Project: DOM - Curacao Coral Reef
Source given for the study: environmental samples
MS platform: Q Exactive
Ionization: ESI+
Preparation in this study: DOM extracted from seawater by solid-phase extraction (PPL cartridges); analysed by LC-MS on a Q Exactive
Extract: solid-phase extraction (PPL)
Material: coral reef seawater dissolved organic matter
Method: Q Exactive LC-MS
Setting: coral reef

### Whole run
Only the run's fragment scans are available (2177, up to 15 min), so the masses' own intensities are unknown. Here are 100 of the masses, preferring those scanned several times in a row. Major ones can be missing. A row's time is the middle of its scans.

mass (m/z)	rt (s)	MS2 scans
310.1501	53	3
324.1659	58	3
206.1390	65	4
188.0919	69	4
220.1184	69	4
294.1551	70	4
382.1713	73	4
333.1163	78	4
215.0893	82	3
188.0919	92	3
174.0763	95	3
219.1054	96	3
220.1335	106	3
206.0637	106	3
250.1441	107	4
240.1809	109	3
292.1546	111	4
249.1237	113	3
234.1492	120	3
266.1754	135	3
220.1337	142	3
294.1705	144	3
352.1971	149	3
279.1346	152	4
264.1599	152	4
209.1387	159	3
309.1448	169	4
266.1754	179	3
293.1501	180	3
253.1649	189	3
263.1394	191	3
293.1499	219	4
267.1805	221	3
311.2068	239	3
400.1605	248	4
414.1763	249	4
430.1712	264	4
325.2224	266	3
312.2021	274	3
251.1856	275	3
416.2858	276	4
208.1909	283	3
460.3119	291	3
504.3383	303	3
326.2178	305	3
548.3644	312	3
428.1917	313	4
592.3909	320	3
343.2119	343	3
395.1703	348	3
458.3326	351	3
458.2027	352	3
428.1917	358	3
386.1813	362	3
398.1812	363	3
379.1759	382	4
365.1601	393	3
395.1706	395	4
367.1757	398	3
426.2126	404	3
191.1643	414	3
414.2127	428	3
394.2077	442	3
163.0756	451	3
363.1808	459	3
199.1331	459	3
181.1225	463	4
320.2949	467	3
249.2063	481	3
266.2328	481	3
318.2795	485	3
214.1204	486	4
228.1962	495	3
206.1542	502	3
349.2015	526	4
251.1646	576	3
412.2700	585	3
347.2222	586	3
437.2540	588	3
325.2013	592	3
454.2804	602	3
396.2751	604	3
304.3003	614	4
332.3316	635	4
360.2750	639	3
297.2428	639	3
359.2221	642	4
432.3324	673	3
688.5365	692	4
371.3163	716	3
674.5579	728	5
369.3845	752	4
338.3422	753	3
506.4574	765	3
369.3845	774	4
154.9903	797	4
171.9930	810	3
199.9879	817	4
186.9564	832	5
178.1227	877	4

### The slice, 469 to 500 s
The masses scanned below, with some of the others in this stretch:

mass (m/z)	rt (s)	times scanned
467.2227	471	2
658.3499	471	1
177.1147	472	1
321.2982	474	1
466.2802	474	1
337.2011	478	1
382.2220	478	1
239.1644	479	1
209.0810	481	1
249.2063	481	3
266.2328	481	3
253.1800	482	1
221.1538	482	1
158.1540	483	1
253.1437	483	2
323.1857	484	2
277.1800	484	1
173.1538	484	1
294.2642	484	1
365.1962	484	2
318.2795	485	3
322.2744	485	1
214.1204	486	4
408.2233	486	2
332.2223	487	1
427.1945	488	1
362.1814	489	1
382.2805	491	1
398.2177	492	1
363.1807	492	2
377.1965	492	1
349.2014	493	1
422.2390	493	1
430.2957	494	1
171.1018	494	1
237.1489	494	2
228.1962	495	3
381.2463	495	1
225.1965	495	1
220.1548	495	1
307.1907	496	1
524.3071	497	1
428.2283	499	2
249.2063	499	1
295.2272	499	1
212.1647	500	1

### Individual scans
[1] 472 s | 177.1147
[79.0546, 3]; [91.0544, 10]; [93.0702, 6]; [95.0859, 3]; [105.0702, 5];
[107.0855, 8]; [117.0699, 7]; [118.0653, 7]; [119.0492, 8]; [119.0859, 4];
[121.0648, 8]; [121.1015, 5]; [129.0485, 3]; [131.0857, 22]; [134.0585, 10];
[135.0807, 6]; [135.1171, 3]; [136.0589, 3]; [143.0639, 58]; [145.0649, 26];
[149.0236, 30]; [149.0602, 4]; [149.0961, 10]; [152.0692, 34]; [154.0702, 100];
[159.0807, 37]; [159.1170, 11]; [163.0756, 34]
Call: Fragments with one fitting formula: 149.0961 C10H13O+, 135.0807 C9H11O+, 131.0857 C10H11+, 121.1015 C9H13+, 121.0648 C8H9O+, 118.0653 C8H8N+, 117.0699 C9H9+, 107.0855 C8H11+. Formula: undetermined. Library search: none.

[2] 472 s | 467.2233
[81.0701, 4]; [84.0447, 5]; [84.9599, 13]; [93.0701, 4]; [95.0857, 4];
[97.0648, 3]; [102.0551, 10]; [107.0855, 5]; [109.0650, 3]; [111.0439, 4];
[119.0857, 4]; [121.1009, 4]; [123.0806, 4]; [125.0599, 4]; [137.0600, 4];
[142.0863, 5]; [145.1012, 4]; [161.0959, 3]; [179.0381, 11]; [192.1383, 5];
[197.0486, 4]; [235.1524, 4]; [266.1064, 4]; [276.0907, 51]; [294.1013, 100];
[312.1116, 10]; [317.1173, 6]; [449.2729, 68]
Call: Fragments with one fitting formula: 142.0863 C7H12NO2+, 102.0551 C4H8NO2+, 84.0447 C4H6NO+. Formula: undetermined. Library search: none.

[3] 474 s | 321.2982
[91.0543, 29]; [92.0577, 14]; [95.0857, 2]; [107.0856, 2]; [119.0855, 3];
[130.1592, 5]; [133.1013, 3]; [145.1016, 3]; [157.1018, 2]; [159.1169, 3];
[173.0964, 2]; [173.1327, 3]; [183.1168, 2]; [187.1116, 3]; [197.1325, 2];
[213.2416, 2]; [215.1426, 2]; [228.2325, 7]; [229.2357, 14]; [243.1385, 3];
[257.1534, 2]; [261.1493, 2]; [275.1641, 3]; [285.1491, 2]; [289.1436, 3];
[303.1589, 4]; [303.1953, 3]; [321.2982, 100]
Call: Ion C21H38NO+, likely [M]+ of C21H38NO; structure open. What was isolated is the M+1 isotope of that ion.

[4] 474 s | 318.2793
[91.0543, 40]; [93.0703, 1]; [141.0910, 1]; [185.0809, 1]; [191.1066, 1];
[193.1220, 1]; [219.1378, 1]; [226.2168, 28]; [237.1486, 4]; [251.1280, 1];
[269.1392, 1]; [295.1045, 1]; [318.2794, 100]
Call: Ion C21H36NO+, likely [M]+ of C21H36NO; structure open. Likely class: Benzene and substituted derivatives.
Structure candidates for C21H36NO [M]+, most likely first:
- CC(=O)CCCCCCCCCC[N+](C)(C)Cc1ccccc1 (in silico) (0.23)
- none of these (0.77)
Annotated peaks:
- 91.0543 C7H7+
- 226.2168 C14H28NO+ (C7H8 lost)
- 318.2794 C21H36NO+ precursor

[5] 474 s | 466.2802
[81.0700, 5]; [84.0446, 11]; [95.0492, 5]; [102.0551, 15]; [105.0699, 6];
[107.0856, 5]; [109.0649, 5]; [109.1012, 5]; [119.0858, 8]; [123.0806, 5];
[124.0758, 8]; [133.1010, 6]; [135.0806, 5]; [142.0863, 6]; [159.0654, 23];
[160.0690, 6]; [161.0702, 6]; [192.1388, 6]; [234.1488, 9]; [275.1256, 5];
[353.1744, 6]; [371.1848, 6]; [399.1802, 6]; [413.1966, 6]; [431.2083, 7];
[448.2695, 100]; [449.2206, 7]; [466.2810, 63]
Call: Composition C25H40NO7+; not identified further.
Annotated peaks:
- 81.0700 C6H9+
- 84.0446 C4H6NO+
- 95.0492 C6H7O+
- 102.0551 C4H8NO2+
- 105.0699 C8H9+
- 107.0856 C8H11+
- 109.0649 C7H9O+
- 109.1012 C8H13+
- 119.0858 C9H11+
- 123.0806 C8H11O+
- 124.0758 C7H10NO+
- 133.1010 C10H13+
- 135.0806 C9H11O+
- 142.0863 C7H12NO2+
- 159.0654 C7H11O4+
- 192.1388 C12H18NO+
- 234.1488 C14H20NO2+
- 353.1744 C22H25O4+
- 371.1848 C22H27O5+
- 448.2695 C25H38NO6+ (H2O lost)
- 466.2810 C25H40NO7+ precursor

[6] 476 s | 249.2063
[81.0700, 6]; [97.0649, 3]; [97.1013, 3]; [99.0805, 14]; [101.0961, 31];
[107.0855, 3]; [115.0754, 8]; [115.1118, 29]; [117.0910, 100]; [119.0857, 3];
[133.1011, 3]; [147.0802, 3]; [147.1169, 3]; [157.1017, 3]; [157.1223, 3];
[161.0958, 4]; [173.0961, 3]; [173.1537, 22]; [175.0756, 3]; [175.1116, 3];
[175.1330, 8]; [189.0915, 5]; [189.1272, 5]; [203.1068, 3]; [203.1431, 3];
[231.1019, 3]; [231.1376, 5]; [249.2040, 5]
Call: Ion C13H29O4+, likely [M+H]+ of C13H28O4; structure open. Likely class: Organooxygen compounds.
Annotated peaks:
- 81.0700 C6H9+
- 99.0805 C6H11O+
- 101.0961 C6H13O+
- 115.0754 C6H11O2+
- 115.1118 C7H15O+
- 117.0910 C6H13O2+
- 173.1537 C10H21O2+ (C3H8O2 lost)
- 175.1330 C9H19O3+ (C4H10O lost)
- 249.2040 C13H29O4+ precursor

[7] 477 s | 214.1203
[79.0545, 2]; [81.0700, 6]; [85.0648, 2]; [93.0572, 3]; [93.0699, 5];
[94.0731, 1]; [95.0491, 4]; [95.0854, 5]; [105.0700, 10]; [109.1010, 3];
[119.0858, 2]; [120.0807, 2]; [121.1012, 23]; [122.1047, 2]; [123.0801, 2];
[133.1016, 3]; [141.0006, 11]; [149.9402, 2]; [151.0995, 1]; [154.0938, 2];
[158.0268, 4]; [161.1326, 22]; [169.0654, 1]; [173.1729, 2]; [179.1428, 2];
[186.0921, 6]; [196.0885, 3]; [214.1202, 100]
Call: Tentative composition C12H17NNaO+.
Annotated peaks:
- 79.0545 C6H7+
- 81.0700 C6H9+
- 85.0648 C5H9O+
- 93.0572 C6H7N+•
- 93.0699 C7H9+
- 95.0491 C6H7O+
- 95.0854 C7H11+
- 105.0700 C8H9+
- 109.1010 C8H13+
- 119.0858 C9H11+ (C3H6NNaO lost)
- 120.0807 C8H10N+ (C4H7NaO lost)
- 121.1012 C9H13+ (C3H4NNaO lost)
- 123.0801 C8H11O+ (C4H6NNa lost)
- 133.1016 C10H13+ (C2H4NNaO lost)
- 161.1326 C12H17+ (NNaO lost)
- 214.1202 C12H17NNaO+ precursor

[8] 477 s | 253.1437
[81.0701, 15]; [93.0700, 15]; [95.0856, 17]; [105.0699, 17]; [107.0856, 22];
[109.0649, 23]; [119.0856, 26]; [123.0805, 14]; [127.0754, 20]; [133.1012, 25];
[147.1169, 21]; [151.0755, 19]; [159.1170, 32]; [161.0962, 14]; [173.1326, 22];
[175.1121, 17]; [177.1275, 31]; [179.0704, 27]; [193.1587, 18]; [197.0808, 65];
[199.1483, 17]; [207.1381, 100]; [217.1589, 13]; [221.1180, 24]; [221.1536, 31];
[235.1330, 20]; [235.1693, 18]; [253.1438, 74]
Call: Ion C14H21O4+, likely [M+H]+ of C14H20O4; structure open.
Annotated peaks:
- 81.0701 C6H9+
- 93.0700 C7H9+
- 95.0856 C7H11+
- 105.0699 C8H9+
- 107.0856 C8H11+
- 109.0649 C7H9O+
- 119.0856 C9H11+
- 123.0805 C8H11O+
- 127.0754 C7H11O2+
- 133.1012 C10H13+
- 147.1169 C11H15+
- 151.0755 C9H11O2+
- 159.1170 C12H15+ (C2H6O4 lost)
- 161.0962 C11H13O+ (C3H8O3 lost)
- 173.1326 C13H17+ (CH4O4 lost)
- 175.1121 C12H15O+ (C2H6O3 lost)
- 177.1275 C12H17O+ (C2H4O3 lost)
- 179.0704 C10H11O3+ (C4H10O lost)
- 197.0808 C10H13O4+ (C4H8 lost)
- 207.1381 C13H19O2+ (CH2O2 lost)
- 221.1180 C13H17O3+ (CH4O lost)
- 235.1330 C14H19O3+ (H2O lost)
- 253.1438 C14H21O4+ precursor

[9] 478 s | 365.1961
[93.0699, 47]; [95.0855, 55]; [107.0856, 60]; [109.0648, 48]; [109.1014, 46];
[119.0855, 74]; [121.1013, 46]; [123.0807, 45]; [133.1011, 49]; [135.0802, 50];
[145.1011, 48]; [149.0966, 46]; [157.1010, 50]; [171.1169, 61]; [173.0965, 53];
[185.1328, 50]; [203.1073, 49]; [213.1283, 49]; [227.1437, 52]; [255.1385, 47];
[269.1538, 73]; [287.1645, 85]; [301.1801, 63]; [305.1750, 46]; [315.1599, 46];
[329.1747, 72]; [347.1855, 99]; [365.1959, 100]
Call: Composition C20H29O6+; not identified further.
Annotated peaks:
- 93.0699 C7H9+
- 95.0855 C7H11+
- 107.0856 C8H11+
- 109.0648 C7H9O+
- 109.1014 C8H13+
- 119.0855 C9H11+
- 121.1013 C9H13+
- 123.0807 C8H11O+
- 133.1011 C10H13+
- 135.0802 C9H11O+
- 145.1011 C11H13+
- 149.0966 C10H13O+
- 157.1010 C12H13+
- 171.1169 C13H15+
- 173.0965 C12H13O+
- 185.1328 C14H17+
- 203.1073 C13H15O2+
- 213.1283 C15H17O+
- 227.1437 C16H19O+
- 255.1385 C17H19O2+
- 269.1538 C18H21O2+
- 287.1645 C18H23O3+ (C2H6O3 lost)
- 301.1801 C19H25O3+ (CH2O2 + H2O lost)
- 305.1750 C18H25O4+ (C2H4O2 lost)
- 315.1599 C19H23O4+
- 329.1747 C20H25O4+ (2 H2O lost)
- 347.1855 C20H27O5+ (H2O lost)
- 365.1959 C20H29O6+ precursor

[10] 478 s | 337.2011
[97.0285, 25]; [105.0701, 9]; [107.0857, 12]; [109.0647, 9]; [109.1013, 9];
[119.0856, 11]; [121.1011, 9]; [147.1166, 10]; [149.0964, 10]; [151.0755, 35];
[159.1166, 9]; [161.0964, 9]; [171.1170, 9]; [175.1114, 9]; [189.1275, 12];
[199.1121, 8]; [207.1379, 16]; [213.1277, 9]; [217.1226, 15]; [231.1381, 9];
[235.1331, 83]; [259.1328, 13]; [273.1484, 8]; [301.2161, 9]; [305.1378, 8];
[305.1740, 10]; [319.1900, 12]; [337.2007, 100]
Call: Composition C19H29O5+; not identified further.
Annotated peaks:
- 97.0285 C5H5O2+
- 105.0701 C8H9+
- 107.0857 C8H11+
- 109.0647 C7H9O+
- 109.1013 C8H13+
- 119.0856 C9H11+
- 121.1011 C9H13+
- 147.1166 C11H15+
- 149.0964 C10H13O+
- 151.0755 C9H11O2+
- 159.1166 C12H15+
- 161.0964 C11H13O+
- 171.1170 C13H15+
- 175.1114 C12H15O+
- 189.1275 C13H17O+
- 207.1379 C13H19O2+
- 217.1226 C14H17O2+
- 231.1381 C15H19O2+
- 235.1331 C14H19O3+
- 259.1328 C16H19O3+
- 273.1484 C17H21O3+
- 305.1740 C18H25O4+ (CH4O lost)
- 319.1900 C19H27O4+ (H2O lost)
- 337.2007 C19H29O5+ precursor

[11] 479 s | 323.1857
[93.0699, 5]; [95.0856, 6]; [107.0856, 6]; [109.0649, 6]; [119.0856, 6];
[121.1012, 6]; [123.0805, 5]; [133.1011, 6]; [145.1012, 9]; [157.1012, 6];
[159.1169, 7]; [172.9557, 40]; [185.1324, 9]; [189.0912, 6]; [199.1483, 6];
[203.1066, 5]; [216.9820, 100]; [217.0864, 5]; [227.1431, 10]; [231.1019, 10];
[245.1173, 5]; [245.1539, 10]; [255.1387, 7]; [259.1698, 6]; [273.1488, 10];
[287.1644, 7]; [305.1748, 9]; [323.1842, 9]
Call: Ion C18H27O5+, likely [M+H]+ of C18H26O5; structure open. Some main peaks are unassigned, so the spectrum may be mixed.

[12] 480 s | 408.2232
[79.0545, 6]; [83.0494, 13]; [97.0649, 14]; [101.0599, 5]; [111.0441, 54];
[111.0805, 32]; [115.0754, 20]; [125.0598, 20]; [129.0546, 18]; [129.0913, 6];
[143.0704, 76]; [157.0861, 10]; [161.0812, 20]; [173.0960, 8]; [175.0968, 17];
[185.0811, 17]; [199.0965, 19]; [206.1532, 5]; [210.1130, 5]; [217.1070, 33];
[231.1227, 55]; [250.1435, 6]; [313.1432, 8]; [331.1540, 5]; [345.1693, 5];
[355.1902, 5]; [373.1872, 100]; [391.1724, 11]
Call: Composition C18H34NO9+; not identified further. Likely class: Glycerolipids.
Annotated peaks:
- 79.0545 C6H7+
- 83.0494 C5H7O+
- 97.0649 C6H9O+
- 101.0599 C5H9O2+
- 111.0441 C6H7O2+
- 111.0805 C7H11O+
- 115.0754 C6H11O2+
- 125.0598 C7H9O2+
- 129.0546 C6H9O3+
- 129.0913 C7H13O2+
- 143.0704 C7H11O3+
- 157.0861 C8H13O3+
- 161.0812 C7H13O4+
- 173.0960 C12H13O+
- 175.0968 C8H15O4+
- 185.0811 C9H13O4+
- 199.0965 C10H15O4+
- 206.1532 C13H20NO+
- 210.1130 C11H16NO3+
- 217.1070 C10H17O5+
- 231.1227 C11H19O5+

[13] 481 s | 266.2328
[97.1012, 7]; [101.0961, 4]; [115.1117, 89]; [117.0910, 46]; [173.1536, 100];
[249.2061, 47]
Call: Comes out with scan 6, and the two masses fit one molecule, C13H28O4, as [M+H]+ there and [M+NH4]+ here. [M+NH4]+ of C13H28O4, probably Tri(propylene glycol) butyl ether, CCCCOCC(C)OCC(C)OCC(C)O.
Structure candidates for C13H28O4 [M+NH4]+, most likely first:
- Tri(propylene glycol) butyl ether, CCCCOCC(C)OCC(C)OCC(C)O (0.71)
- 3-[3-(3-butoxypropoxy)propoxy]propan-1-ol, CCCCOCCCOCCCOCCCO (0.08)
- none of these (0.21)
Annotated peaks:
- 97.1012 C7H13+
- 115.1117 C7H15O+
- 117.0910 C6H13O2+
- 173.1536 C10H21O2+
- 249.2061 C13H29O4+ (NH3 lost)

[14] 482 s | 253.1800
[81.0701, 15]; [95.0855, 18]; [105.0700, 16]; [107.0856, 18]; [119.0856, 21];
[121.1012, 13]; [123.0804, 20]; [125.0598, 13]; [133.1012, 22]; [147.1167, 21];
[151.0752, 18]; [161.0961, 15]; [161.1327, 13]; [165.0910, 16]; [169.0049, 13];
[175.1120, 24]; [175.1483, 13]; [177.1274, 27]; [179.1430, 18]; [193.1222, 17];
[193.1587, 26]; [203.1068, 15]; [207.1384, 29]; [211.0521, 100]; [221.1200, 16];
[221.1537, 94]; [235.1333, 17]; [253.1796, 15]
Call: Ion C15H25O3+, likely [M+H]+ of C15H24O3; structure open.
Annotated peaks:
- 81.0701 C6H9+
- 95.0855 C7H11+
- 105.0700 C8H9+
- 107.0856 C8H11+
- 119.0856 C9H11+
- 121.1012 C9H13+
- 123.0804 C8H11O+
- 125.0598 C7H9O2+
- 133.1012 C10H13+
- 147.1167 C11H15+
- 151.0752 C9H11O2+
- 161.1327 C12H17+ (C3H8O3 lost)
- 165.0910 C10H13O2+ (C5H12O lost)
- 175.1120 C12H15O+
- 175.1483 C13H19+ (C2H6O3 lost)
- 177.1274 C12H17O+ (C3H8O2 lost)
- 179.1430 C12H19O+ (C3H6O2 lost)
- 193.1222 C12H17O2+ (C3H8O lost)
- 193.1587 C13H21O+ (C2H4O2 lost)
- 207.1384 C13H19O2+ (C2H6O lost)
- 221.1537 C14H21O2+ (CH4O lost)
- 253.1796 C15H25O3+ precursor

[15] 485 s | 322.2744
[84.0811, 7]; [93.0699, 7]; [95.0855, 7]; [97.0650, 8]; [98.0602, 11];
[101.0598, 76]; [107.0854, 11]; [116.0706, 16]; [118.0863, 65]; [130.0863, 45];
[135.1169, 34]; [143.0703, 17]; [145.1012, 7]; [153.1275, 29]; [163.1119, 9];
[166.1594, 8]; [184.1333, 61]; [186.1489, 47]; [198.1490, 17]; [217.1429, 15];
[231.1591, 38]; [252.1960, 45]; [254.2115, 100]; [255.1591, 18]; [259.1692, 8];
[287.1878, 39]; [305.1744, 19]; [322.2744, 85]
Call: Ion C20H36NO2+, likely [M+H]+ of C20H35NO2; structure open.
Annotated peaks:
- 84.0811 C5H10N+
- 93.0699 C7H9+
- 95.0855 C7H11+
- 97.0650 C6H9O+
- 98.0602 C5H8NO+
- 101.0598 C5H9O2+
- 107.0854 C8H11+
- 116.0706 C5H10NO2+
- 118.0863 C5H12NO2+
- 130.0863 C6H12NO2+
- 135.1169 C10H15+
- 145.1012 C11H13+
- 153.1275 C10H17O+
- 163.1119 C11H15O+
- 166.1594 C11H20N+
- 184.1333 C10H18NO2+
- 186.1489 C10H20NO2+
- 198.1490 C11H20NO2+
- 252.1960 C15H26NO2+ (C5H10 lost)
- 254.2115 C15H28NO2+ (C5H8 lost)
- 322.2744 C20H36NO2+ precursor

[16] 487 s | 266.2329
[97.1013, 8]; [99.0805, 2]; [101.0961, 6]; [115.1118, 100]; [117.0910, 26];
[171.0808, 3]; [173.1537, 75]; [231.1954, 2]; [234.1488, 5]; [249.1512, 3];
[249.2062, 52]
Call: Appears at about the same time as scan 6, and together they fit one molecule, C13H28O4, as [M+H]+ there and [M+NH4]+ here. [M+NH4]+ of C13H28O4, probably Tri(propylene glycol) butyl ether, CCCCOCC(C)OCC(C)OCC(C)O. Likely class: Organooxygen compounds.
Structure candidates for C13H28O4 [M+NH4]+, most likely first:
- Tri(propylene glycol) butyl ether, CCCCOCC(C)OCC(C)OCC(C)O (0.71)
- 3-[3-(3-butoxypropoxy)propoxy]propan-1-ol, CCCCOCCCOCCCOCCCO (0.08)
- none of these (0.21)
Annotated peaks:
- 97.1013 C7H13+
- 101.0961 C6H13O+
- 115.1118 C7H15O+
- 117.0910 C6H13O2+
- 173.1537 C10H21O2+
- 249.2062 C13H29O4+ (NH3 lost)

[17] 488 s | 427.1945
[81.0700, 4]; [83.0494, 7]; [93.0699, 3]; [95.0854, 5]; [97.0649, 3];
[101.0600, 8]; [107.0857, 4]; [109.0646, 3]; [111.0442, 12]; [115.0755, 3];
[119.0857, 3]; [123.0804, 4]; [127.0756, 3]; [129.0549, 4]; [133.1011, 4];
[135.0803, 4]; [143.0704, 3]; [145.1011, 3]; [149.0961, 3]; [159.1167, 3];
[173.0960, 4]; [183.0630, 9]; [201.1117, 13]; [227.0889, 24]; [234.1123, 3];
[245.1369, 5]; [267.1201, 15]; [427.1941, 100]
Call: Ion C19H32NaO9+, likely [M+Na]+ of C19H32O9; structure open.
Annotated peaks:
- 81.0700 C6H9+
- 83.0494 C5H7O+
- 93.0699 C7H9+
- 95.0854 C7H11+
- 97.0649 C6H9O+
- 101.0600 C5H9O2+
- 107.0857 C8H11+
- 109.0646 C7H9O+
- 111.0442 C6H7O2+
- 115.0755 C6H11O2+
- 119.0857 C9H11+
- 123.0804 C8H11O+
- 127.0756 C7H11O2+
- 129.0549 C6H9O3+
- 133.1011 C10H13+
- 135.0803 C9H11O+
- 143.0704 C7H11O3+
- 145.1011 C11H13+
- 149.0961 C10H13O+
- 159.1167 C12H15+
- 173.0960 C12H13O+
- 183.0630 C7H12NaO4+
- 201.1117 C10H17O4+
- 227.0889 C9H16NaO5+
- 245.1369 C10H22NaO5+
- 267.1201 C12H20NaO5+
- 427.1941 C19H32NaO9+ precursor

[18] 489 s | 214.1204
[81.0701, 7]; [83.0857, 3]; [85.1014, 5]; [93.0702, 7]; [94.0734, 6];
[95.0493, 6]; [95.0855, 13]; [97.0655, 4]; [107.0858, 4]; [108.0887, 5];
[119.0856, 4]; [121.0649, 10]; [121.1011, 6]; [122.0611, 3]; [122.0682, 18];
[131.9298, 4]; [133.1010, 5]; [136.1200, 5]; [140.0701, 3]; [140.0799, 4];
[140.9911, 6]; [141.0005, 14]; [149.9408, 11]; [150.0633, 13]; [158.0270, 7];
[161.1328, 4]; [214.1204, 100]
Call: Tentative composition C12H17NNaO+. A better scan would help confirm this.

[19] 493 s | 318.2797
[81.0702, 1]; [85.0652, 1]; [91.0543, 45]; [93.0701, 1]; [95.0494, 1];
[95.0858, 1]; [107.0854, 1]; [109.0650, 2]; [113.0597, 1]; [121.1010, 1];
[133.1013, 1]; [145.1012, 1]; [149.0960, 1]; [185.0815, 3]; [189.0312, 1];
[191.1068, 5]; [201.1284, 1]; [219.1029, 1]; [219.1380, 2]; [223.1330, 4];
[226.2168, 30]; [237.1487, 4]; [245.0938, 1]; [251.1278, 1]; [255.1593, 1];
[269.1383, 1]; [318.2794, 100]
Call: Ion C21H36NO+, likely [M]+ of C21H36NO; structure open.
Structure candidates for C21H36NO [M]+, most likely first:
- CC(=O)CCCCCCCCCC[N+](C)(C)Cc1ccccc1 (in silico) (0.18)
- none of these (0.82)
Annotated peaks:
- 91.0543 C7H7+
- 109.0650 C7H9O+
- 226.2168 C14H28NO+ (C7H8 lost)
- 318.2794 C21H36NO+ precursor

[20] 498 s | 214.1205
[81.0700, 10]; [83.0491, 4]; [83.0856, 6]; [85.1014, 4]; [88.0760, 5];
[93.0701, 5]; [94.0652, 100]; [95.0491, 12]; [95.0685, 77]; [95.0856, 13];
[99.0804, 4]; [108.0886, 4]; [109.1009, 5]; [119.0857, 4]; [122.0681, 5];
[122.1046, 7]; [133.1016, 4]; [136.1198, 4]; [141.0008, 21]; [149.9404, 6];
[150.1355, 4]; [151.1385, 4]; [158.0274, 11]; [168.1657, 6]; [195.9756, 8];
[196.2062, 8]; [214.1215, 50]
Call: Tentative composition C12H17NNaO+.
Structure candidates for C12H17NO [M+Na]+, most likely first:
- N-phenylhexanamide, CCCCCC(=O)Nc1ccccc1 (0.10)
- none of these (0.90)
Annotated peaks:
- 81.0700 C6H9+
- 83.0856 C6H11+
- 85.1014 C6H13+
- 88.0760 C4H10NO+
- 93.0701 C7H9+
- 94.0652 C6H8N+
- 95.0491 C6H7O+
- 95.0856 C7H11+
- 99.0804 C6H11O+
- 109.1009 C8H13+
- 214.1215 C12H17NNaO+ precursor

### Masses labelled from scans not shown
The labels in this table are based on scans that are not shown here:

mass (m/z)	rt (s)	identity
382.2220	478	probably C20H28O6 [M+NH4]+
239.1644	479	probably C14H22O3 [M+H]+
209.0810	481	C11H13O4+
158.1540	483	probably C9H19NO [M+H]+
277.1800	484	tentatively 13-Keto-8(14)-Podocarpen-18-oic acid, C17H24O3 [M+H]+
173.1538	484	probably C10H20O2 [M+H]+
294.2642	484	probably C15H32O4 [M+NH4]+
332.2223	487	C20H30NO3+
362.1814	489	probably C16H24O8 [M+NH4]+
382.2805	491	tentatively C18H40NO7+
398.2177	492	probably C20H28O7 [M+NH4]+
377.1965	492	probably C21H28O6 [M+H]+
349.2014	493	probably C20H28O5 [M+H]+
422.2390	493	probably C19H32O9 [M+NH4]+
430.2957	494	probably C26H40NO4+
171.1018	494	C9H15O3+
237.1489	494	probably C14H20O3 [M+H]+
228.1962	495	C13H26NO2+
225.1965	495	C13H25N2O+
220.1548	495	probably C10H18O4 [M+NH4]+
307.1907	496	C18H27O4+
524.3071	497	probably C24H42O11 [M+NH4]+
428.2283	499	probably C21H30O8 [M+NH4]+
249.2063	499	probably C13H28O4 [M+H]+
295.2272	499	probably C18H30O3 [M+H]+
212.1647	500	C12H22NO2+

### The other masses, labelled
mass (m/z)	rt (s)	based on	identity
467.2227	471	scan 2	no label
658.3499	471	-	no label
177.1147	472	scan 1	no label
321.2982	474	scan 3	perhaps an isotope peak of C21H38NO+
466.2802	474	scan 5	C25H40NO7+
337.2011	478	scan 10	C19H29O5+
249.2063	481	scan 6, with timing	probably [M+H]+ of the molecule that gives 266.2328 (likely Tri(propylene glycol) butyl ether), usually a lab contaminant
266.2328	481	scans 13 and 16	likely Tri(propylene glycol) butyl ether, C13H28O4 [M+NH4]+, usually a lab contaminant
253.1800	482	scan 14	probably C15H24O3 [M+H]+
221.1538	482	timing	probably [M+H-H2O]+ of the molecule that gives 239.1644 (C14H22O3)
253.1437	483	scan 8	probably C14H20O4 [M+H]+
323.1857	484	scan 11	probably C18H26O5 [M+H]+ (the spectrum may be mixed)
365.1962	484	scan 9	C20H29O6+
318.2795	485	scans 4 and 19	probably C21H36NO [M]+
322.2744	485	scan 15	probably C20H35NO2 [M+H]+
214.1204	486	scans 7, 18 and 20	tentatively C12H17NNaO+
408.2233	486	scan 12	C18H34NO9+
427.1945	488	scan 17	probably C19H32O9 [M+Na]+
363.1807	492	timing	probably [M+H-H2O]+ of the molecule that gives 398.2177 (C20H28O7)
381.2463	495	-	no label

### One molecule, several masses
- At 479 s, 2 masses probably come from one molecule, C14H22O3: 239.1644 [M+H]+ and 221.1538 [M+H-H2O]+.
- At 481 s, 2 masses probably come from one molecule, likely Tri(propylene glycol) butyl ether (C13H28O4), usually a lab contaminant: 266.2328 [M+NH4]+ and 249.2063 [M+H]+.
- At 492 s, 2 masses probably come from one molecule, C20H28O7: 398.2177 [M+NH4]+ and 363.1807 [M+H-H2O]+.